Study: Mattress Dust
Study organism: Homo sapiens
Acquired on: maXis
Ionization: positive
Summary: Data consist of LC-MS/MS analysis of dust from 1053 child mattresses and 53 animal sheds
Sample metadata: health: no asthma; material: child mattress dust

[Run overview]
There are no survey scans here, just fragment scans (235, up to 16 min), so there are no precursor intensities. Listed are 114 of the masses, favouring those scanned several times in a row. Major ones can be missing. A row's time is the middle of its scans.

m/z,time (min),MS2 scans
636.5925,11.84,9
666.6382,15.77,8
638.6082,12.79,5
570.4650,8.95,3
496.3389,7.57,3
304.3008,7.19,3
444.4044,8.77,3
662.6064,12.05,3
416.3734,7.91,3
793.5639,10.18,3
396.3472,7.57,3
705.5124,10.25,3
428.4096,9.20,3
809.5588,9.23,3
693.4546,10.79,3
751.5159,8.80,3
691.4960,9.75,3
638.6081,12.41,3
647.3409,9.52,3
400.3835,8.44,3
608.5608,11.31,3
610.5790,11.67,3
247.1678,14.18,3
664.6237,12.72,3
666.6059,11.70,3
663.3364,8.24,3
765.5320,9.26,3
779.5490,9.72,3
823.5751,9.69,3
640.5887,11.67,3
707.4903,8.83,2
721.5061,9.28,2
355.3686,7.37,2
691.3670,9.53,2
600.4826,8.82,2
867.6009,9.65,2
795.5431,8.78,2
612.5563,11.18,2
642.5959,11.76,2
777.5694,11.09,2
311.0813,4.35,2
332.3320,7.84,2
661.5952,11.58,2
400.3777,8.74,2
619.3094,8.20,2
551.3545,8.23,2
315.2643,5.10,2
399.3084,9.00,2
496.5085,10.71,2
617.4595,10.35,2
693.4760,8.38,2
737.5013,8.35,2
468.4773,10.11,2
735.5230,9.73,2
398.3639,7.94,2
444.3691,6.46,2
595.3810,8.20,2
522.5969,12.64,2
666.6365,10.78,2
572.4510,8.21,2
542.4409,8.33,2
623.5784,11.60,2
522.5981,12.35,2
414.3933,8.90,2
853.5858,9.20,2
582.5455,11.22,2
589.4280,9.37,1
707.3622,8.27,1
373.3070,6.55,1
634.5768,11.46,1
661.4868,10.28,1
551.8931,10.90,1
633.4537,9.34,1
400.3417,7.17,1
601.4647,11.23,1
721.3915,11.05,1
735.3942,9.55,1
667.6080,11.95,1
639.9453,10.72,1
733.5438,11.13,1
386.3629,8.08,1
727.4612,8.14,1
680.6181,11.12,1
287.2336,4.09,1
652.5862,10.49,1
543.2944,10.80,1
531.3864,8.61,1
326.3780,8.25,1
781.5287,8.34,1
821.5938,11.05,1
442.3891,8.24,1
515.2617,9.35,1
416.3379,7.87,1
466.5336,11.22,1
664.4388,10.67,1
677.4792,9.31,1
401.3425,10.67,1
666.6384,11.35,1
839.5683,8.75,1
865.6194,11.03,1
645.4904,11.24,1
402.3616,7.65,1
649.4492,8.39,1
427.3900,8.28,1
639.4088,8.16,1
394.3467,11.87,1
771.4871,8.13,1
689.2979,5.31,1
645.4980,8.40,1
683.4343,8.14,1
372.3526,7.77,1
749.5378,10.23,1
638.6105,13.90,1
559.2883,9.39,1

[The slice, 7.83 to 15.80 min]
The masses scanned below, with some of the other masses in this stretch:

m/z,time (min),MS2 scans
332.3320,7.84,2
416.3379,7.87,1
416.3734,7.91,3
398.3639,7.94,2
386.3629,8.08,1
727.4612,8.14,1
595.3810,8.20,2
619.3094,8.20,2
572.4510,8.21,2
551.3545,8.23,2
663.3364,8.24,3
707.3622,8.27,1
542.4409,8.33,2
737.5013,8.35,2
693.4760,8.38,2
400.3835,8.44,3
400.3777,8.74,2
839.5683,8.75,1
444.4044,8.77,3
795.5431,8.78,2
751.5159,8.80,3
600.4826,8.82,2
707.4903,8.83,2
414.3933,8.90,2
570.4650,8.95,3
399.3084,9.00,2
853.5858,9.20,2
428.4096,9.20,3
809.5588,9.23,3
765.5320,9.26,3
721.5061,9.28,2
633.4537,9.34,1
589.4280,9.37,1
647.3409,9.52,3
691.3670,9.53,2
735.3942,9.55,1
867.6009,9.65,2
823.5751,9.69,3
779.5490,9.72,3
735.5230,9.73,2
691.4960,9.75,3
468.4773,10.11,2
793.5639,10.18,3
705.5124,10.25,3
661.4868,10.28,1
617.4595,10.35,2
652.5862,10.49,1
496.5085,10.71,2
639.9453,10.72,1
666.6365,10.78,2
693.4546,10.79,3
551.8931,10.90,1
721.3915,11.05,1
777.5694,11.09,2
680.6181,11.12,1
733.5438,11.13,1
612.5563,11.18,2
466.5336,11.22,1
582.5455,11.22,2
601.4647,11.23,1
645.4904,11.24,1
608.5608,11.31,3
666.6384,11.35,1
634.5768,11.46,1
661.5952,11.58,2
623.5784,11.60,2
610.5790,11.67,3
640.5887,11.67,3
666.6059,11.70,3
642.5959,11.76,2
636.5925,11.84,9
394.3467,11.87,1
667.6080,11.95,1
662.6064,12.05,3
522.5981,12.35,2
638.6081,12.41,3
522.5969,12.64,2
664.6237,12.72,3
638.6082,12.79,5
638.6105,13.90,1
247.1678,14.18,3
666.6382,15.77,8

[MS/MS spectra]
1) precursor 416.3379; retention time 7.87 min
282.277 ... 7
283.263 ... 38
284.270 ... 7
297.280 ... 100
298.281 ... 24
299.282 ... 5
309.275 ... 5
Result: Candidate ion formulas, none certain: C23H46NO5+ 0.41. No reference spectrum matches.

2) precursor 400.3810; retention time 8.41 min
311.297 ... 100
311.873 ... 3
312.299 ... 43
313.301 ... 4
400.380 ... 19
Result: [M]+ of C24H50NO3; a weak lead is 2-hydroxyethyl-dimethyl-(2-octadecanoyloxyethyl)azanium, CCCCCCCCCCCCCCCCCC(=O)OCC[N+](C)(C)CCO or something close to it.
Annotated peaks:
311.297 C20H39O2+
400.380 precursor

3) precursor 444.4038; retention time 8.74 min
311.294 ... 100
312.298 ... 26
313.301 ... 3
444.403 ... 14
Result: Best ion formula, uncertain: C26H54NO4+.
Candidates for C26H54NO4 [M]+, with the chance of each:
CCCCCCCCCCCCCCCCCC(=O)OCC[N+](C)(C)CCOCCO (in silico): 0.11
other: 0.89
Annotated peaks:
311.294 C20H39O2+
444.403 precursor

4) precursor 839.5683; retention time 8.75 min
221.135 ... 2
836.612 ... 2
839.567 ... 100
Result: Best ion formula, uncertain: C41H84NaO15+. This scan alone may not settle the call.
Candidates for C41H84O15 [M+Na]+, with the chance of each:
CCCCCCCCCCCCCOCCOCCOCCOCCOCCOCCOCCOCCOCCOCCOCCOCCOCCOCCO: 0.29
CC(C)CCCCCCCCCCOCCOCCOCCOCCOCCOCCOCCOCCOCCOCCOCCOCCOCCOCCO: 0.03
other: 0.68
Annotated peaks:
221.135 C17H17+
839.567 precursor

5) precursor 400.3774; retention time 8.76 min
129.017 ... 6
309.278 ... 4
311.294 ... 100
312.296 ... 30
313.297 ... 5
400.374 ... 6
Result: [M]+ of C24H50NO3; a weak lead is 2-hydroxyethyl-dimethyl-(2-octadecanoyloxyethyl)azanium, CCCCCCCCCCCCCCCCCC(=O)OCC[N+](C)(C)CCO or something close to it.
Annotated peaks:
311.294 C20H39O2+
400.374 precursor

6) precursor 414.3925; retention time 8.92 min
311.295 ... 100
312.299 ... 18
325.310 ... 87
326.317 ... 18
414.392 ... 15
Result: C25H52NO3+; most likely C25H52NO3 as [M]+. No structure assigned.
Candidates for C25H52NO3 [M]+, with the chance of each:
CCCCCCCCCCCCCCCCCC(=O)OCCC[N+](C)(C)CCO (in silico): 0.14
other: 0.86
Annotated peaks:
311.295 C20H39O2+
325.310 C21H41O2+
414.392 precursor

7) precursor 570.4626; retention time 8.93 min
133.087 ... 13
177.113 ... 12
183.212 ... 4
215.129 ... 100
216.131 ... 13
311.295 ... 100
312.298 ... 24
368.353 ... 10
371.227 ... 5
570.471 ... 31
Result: C29H64NO9+; most likely C29H60O9 as [M+NH4]+. No structure assigned. Likely class: Organooxygen compounds. This scan alone may not settle the call.
Candidates for C29H60O9 [M+NH4]+, with the chance of each:
CCCCCCCCCCCCCOCCOCCOCCOCCOCCOCCOCCOCCO: 0.25
CC(C)CCCCCCCCCCOCCOCCOCCOCCOCCOCCOCCOCCO: 0.09
other: 0.66
Annotated peaks:
133.087 C6H13O3+
177.113 C8H17O4+
183.212 C13H27+
215.129 C11H19O4+
311.295 C20H39O2+
371.227 C16H35O9+

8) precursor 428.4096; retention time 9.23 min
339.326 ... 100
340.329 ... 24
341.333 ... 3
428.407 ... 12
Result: C26H54NO3+; most likely C26H54NO3 as [M]+. No structure assigned.
Candidates for C26H54NO3 [M]+, with the chance of each:
CCCCCCCCCCCCCCCCCCCC(=O)OCC[N+](C)(C)CCO (in silico): 0.17
other: 0.83
Annotated peaks:
339.326 C22H43O2+
428.407 precursor

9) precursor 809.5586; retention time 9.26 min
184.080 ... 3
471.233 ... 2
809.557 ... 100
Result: The ion is C40H82NaO14+. Another ion of the same compound would help confirm this.

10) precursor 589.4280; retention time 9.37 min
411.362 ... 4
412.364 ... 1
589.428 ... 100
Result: C30H62NaO9+; most likely C30H62O9 as [M+Na]+. No structure assigned. Another ion of the same compound would help confirm this.

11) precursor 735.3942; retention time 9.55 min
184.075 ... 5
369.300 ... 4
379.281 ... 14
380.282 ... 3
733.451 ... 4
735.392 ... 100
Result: No formula scored well. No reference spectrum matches.

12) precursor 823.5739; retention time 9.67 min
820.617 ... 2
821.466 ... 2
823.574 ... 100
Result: Best ion formula, uncertain: C41H84NaO14+. Another ion of the same compound would help confirm this.

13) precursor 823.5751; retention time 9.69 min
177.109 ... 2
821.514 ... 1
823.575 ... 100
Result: Best ion formula, uncertain: C41H84NaO14+. Another ion of the same compound would help confirm this.

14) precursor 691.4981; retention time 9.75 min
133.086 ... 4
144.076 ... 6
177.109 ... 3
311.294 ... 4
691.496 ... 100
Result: C35H72NaO11+; most likely C35H72O11 as [M+Na]+. No structure assigned. This scan alone may not settle the call.
Candidates for C35H72O11 [M+Na]+, with the chance of each:
CCCCCCCCCCCCCCCOCCOCCOCCOCCOCCOCCOCCOCCOCCOCCO: 0.32
CCCCCCCCCCCCCOCCOCCOCCOCCOCCOCCOCCOCCOCCOCCOCC: 0.06
CCCCCCCCCCCCOCC(C)OCC(C)OCC(C)OCCOCCOCCOCCOCCOCCOCCO: 0.03
other: 0.59
Annotated peaks:
133.086 C6H13O3+
311.294 C20H39O2+
691.496 precursor

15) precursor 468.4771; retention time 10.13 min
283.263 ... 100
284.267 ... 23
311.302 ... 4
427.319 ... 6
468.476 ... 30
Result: Best ion formula, uncertain: C30H62NO2+.
Annotated peaks:
283.263 C18H35O2+
468.476 precursor

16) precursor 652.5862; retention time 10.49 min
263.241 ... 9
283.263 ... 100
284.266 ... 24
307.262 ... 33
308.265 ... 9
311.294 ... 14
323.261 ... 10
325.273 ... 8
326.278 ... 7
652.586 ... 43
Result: C40H78NO5+; most likely C40H74O5 as [M+NH4]+. No structure assigned.
Candidates for C40H74O5 [M+NH4]+, with the chance of each:
CCCCCC=CCC=CCCCCCCCC(=O)OCCOCCOC(=O)CCCCCCCCCCCCCCCCC (in silico): 0.16
other: 0.84
Annotated peaks:
283.263 C18H35O2+
307.262 C20H35O2+
311.294 C20H39O2+
325.273 C20H37O3+
652.586 precursor

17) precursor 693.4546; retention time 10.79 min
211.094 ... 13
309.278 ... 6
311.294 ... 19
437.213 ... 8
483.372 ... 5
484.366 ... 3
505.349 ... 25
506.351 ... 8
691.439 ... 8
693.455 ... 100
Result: Best ion formula, uncertain: C37H66NaO10+.
Annotated peaks:
311.294 C20H39O2+
437.213 C21H34NaO8+
483.372 C28H51O6+
693.455 precursor

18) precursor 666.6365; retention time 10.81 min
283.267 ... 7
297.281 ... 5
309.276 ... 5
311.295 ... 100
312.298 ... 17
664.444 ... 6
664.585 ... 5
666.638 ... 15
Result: Best ion formula, uncertain: C42H84NO4+.
Annotated peaks:
297.281 C19H37O2+
309.276 C20H37O2+
311.295 C20H39O2+
666.638 precursor

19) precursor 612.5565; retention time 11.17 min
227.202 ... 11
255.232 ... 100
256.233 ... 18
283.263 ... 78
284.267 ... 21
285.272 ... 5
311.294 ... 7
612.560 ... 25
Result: No formula scored well. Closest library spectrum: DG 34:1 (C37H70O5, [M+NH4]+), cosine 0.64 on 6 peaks; too weak to name it.

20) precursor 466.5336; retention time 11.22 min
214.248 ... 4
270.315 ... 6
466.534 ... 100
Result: [M]+ of C32H68N; a weak lead is hexadecyl-dimethyl-tetradecylazanium, CCCCCCCCCCCCCCCC[N+](C)(C)CCCCCCCCCCCCCC or something close to it. Likely class: Organonitrogen compounds. This scan alone may not settle the call.
Annotated peaks:
270.315 C18H40N+
466.534 precursor

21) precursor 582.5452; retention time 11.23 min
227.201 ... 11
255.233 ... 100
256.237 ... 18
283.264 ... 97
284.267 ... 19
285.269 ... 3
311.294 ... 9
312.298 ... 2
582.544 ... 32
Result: Best ion formula, uncertain: C36H72NO4+. Likely class: Fatty Acyls.
Annotated peaks:
227.201 C14H27O2+
255.233 C16H31O2+
283.264 C18H35O2+
311.294 C20H39O2+
582.544 precursor

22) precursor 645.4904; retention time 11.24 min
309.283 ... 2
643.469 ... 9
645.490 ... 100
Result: Best ion formula, uncertain: C34H70NaO9+. Another ion of the same compound would help confirm this.

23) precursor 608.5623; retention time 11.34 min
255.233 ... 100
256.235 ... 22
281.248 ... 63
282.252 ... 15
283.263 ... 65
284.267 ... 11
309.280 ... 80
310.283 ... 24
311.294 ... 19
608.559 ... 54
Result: Best ion formula, uncertain: C38H74NO4+.
Candidates for C38H74NO4 [M]+, with the chance of each:
CCCCCCCCC=CCCCCCCCC(=O)OCC[N+](C)(C)CCOC(=O)CCCCCCCCCCCCC (in silico): 0.20
other: 0.80
Annotated peaks:
255.233 C16H31O2+
281.248 C18H33O2+
283.263 C18H35O2+
309.280 C20H37O2+
311.294 C20H39O2+
608.559 precursor

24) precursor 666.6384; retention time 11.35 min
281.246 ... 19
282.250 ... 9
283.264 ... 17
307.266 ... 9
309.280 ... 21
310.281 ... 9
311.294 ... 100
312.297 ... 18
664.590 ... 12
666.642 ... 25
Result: Best ion formula, uncertain: C42H84NO4+.
Annotated peaks:
281.246 C18H33O2+
283.264 C18H35O2+
307.266 C20H35O2+
309.280 C20H37O2+
311.294 C20H39O2+
666.642 precursor

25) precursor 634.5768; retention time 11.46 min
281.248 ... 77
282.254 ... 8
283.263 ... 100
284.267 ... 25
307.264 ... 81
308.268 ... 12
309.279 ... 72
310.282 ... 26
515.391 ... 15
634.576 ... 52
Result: Best ion formula, uncertain: C40H76NO4+.
Annotated peaks:
281.248 C18H33O2+
283.263 C18H35O2+
307.264 C20H35O2+
309.279 C20H37O2+
634.576 precursor

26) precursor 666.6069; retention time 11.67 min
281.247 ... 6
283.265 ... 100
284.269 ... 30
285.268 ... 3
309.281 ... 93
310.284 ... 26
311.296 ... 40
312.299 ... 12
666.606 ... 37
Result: C41H80NO5+; most likely C41H80NO5 as [M]+. No structure assigned.
Candidates for C41H80NO5 [M]+, with the chance of each:
CCCCCCCCC=CCCCCCCCC(=O)OCC[N+](C)(CCO)CCOC(=O)CCCCCCCCCCCCCCC (in silico): 0.20
other: 0.80
Annotated peaks:
281.247 C18H33O2+
283.265 C18H35O2+
309.281 C20H37O2+
311.296 C20H39O2+
666.606 precursor

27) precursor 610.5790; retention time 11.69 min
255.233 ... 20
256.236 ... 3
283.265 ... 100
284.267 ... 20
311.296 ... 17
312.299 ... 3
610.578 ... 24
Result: Best ion formula, uncertain: C38H76NO4+.
Candidates for C38H76NO4 [M]+, with the chance of each:
bis(2-hexadecanoyloxyethyl)-dimethylazanium, CCCCCCCCCCCCCCCC(=O)OCC[N+](C)(C)CCOC(=O)CCCCCCCCCCCCCCC: 0.36
other: 0.64
Annotated peaks:
255.233 C16H31O2+
283.265 C18H35O2+
311.296 C20H39O2+
610.578 precursor

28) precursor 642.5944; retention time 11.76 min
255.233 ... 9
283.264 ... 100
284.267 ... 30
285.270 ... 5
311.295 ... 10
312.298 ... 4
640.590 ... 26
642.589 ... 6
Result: Best ion formula, uncertain: C39H78NO5+.

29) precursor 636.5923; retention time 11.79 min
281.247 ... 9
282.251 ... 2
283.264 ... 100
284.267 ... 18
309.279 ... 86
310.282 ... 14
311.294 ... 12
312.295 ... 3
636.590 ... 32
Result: C40H78NO4+; most likely C40H78NO4 as [M]+. No structure assigned. Likely class: Fatty Acyls.
Candidates for C40H78NO4 [M]+, with the chance of each:
CCCCCCCCC=CCCCCCCCC(=O)OCC[N+](C)(C)CCOC(=O)CCCCCCCCCCCCCCC (in silico): 0.21
other: 0.79
Annotated peaks:
281.247 C18H33O2+
283.264 C18H35O2+
309.279 C20H37O2+
311.294 C20H39O2+
636.590 precursor

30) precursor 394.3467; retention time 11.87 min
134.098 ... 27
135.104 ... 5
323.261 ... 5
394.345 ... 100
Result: Tentatively DODPA, CC(C)(C)CC(C)(C)c1ccc(Nc2ccc(C(C)(C)CC(C)(C)C)cc2)cc1 (C28H43N, [M+H]+). Likely class: Benzene and substituted derivatives.
Candidates for C28H43N [M+H]+, with the chance of each:
DODPA, CC(C)(C)CC(C)(C)c1ccc(Nc2ccc(C(C)(C)CC(C)(C)C)cc2)cc1: 0.57
CCCCCC(C)(C)c1ccc(Nc2ccc(C(C)(C)CCCCC)cc2)cc1: 0.05
CCC(C)(C)C(C)(C)c1ccc(Nc2ccc(C(C)(C)C(C)(C)CC)cc2)cc1: 0.05
other: 0.33
Annotated peaks:
134.098 C9H12N+
394.345 precursor

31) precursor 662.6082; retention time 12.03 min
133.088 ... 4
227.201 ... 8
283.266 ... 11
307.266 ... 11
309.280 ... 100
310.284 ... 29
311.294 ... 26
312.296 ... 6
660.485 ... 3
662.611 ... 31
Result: [M]+ of C42H80NO4; a weak lead is dimethyl-bis[2-[(Z)-octadec-9-enoyl]oxyethyl]azanium, CCCCCCCCC=CCCCCCCCC(=O)OCC[N+](C)(C)CCOC(=O)CCCCCCCC=CCCCCCCCC or something close to it.
Annotated peaks:
227.201 C14H27O2+
283.266 C18H35O2+
307.266 C20H35O2+
309.280 C20H37O2+
311.294 C20H39O2+
662.611 precursor

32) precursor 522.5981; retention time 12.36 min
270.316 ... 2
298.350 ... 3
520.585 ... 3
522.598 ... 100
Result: The ion is C36H76N+. Likely class: Organonitrogen compounds.
Annotated peaks:
270.316 C18H40N+
298.350 C20H44N+
522.598 precursor

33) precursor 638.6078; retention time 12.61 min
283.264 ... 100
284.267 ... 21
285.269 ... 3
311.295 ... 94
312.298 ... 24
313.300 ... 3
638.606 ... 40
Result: Best ion formula, uncertain: C40H80NO4+.
Annotated peaks:
283.264 C18H35O2+
311.295 C20H39O2+
638.606 precursor

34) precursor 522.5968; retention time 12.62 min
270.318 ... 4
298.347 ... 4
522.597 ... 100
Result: The ion is C36H76N+. Likely class: Organonitrogen compounds.
Annotated peaks:
270.318 C18H40N+
298.347 C20H44N+
522.597 precursor

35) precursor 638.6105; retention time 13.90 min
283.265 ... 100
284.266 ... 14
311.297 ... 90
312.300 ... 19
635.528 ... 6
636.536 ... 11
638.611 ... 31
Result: Best ion formula, uncertain: C40H80NO4+.
Annotated peaks:
283.265 C18H35O2+
311.297 C20H39O2+
638.611 precursor

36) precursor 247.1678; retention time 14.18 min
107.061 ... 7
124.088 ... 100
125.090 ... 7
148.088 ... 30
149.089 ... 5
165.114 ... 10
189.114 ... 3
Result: Best ion formula, uncertain: C12H19N6+.
Annotated peaks:
107.061 C6H7N2+
124.088 C6H10N3+
148.088 C8H10N3+
165.114 C8H13N4+

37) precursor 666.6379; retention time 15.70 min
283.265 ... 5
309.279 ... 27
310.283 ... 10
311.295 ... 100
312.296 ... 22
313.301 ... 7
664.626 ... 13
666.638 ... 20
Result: Best ion formula, uncertain: C42H84NO4+.
Annotated peaks:
283.265 C18H35O2+
309.279 C20H37O2+
311.295 C20H39O2+
666.638 precursor

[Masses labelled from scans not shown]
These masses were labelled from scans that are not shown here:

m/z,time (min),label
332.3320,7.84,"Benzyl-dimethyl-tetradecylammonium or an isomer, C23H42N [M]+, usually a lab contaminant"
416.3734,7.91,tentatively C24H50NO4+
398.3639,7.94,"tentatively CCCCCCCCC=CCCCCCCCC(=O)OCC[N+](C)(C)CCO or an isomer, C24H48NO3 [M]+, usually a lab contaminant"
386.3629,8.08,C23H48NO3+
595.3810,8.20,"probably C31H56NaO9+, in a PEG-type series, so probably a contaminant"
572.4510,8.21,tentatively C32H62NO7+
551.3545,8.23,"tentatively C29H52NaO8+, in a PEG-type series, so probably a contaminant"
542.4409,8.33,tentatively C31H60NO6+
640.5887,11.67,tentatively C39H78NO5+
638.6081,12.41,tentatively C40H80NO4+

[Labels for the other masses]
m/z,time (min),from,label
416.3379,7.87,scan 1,unknown
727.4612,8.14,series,"probably a PEG-type polymer or detergent, in a series 44.026 Da apart in neutral mass"
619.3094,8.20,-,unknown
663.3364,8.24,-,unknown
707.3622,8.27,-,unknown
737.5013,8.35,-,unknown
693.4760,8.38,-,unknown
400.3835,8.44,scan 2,"tentatively 2-hydroxyethyl-dimethyl-(2-octadecanoyloxyethyl)azanium or an isomer, C24H50NO3 [M]+, usually a lab contaminant"
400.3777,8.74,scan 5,"tentatively 2-hydroxyethyl-dimethyl-(2-octadecanoyloxyethyl)azanium or an isomer, C24H50NO3 [M]+, usually a lab contaminant"
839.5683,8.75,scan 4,tentatively C41H84NaO15+
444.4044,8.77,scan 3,tentatively C26H54NO4+
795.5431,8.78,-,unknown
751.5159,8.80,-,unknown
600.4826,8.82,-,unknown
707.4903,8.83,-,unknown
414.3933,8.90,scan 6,probably C25H52NO3 [M]+
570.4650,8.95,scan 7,probably C29H60O9 [M+NH4]+
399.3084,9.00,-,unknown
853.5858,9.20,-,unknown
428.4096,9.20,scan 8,probably C26H54NO3 [M]+
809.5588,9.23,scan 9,probably C40H82NaO14+
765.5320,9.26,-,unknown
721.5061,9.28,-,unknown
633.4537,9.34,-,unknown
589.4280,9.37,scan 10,probably C30H62O9 [M+Na]+
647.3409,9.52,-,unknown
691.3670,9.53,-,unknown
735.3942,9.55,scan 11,unknown
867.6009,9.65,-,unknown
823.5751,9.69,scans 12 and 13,tentatively C41H84NaO14+
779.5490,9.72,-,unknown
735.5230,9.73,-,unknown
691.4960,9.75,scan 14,probably C35H72O11 [M+Na]+
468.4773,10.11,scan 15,tentatively C30H62NO2+
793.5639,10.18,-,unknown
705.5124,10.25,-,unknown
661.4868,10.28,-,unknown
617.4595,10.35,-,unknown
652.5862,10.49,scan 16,probably C40H74O5 [M+NH4]+
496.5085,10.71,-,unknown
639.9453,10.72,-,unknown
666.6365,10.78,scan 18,tentatively C42H84NO4+
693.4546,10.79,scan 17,tentatively C37H66NaO10+
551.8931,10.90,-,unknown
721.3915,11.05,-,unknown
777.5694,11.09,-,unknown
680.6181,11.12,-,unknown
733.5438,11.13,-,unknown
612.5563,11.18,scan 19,unknown
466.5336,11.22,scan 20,"tentatively hexadecyl-dimethyl-tetradecylazanium or an isomer, C32H68N [M]+, usually a lab contaminant"
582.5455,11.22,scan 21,tentatively C36H72NO4+
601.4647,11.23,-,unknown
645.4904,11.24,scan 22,tentatively C34H70NaO9+
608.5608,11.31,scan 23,tentatively C38H74NO4+
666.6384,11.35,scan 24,tentatively C42H84NO4+
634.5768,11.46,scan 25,tentatively C40H76NO4+
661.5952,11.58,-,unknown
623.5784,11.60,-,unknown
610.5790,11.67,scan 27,tentatively C38H76NO4+
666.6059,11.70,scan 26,probably C41H80NO5 [M]+
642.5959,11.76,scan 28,perhaps an isotope peak of C39H78NO5+
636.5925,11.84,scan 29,probably C40H78NO4 [M]+
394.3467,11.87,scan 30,"tentatively DODPA, C28H43N [M+H]+, usually a lab contaminant"
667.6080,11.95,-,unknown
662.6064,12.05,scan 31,"tentatively dimethyl-bis[2-[(Z)-octadec-9-enoyl]oxyethyl]azanium or an isomer, C42H80NO4 [M]+, usually a lab contaminant"
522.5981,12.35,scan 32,C36H76N+
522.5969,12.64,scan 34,C36H76N+
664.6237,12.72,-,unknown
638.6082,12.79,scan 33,tentatively C40H80NO4+
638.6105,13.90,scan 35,tentatively C40H80NO4+
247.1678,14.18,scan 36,tentatively C12H19N6+
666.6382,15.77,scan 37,tentatively C42H84NO4+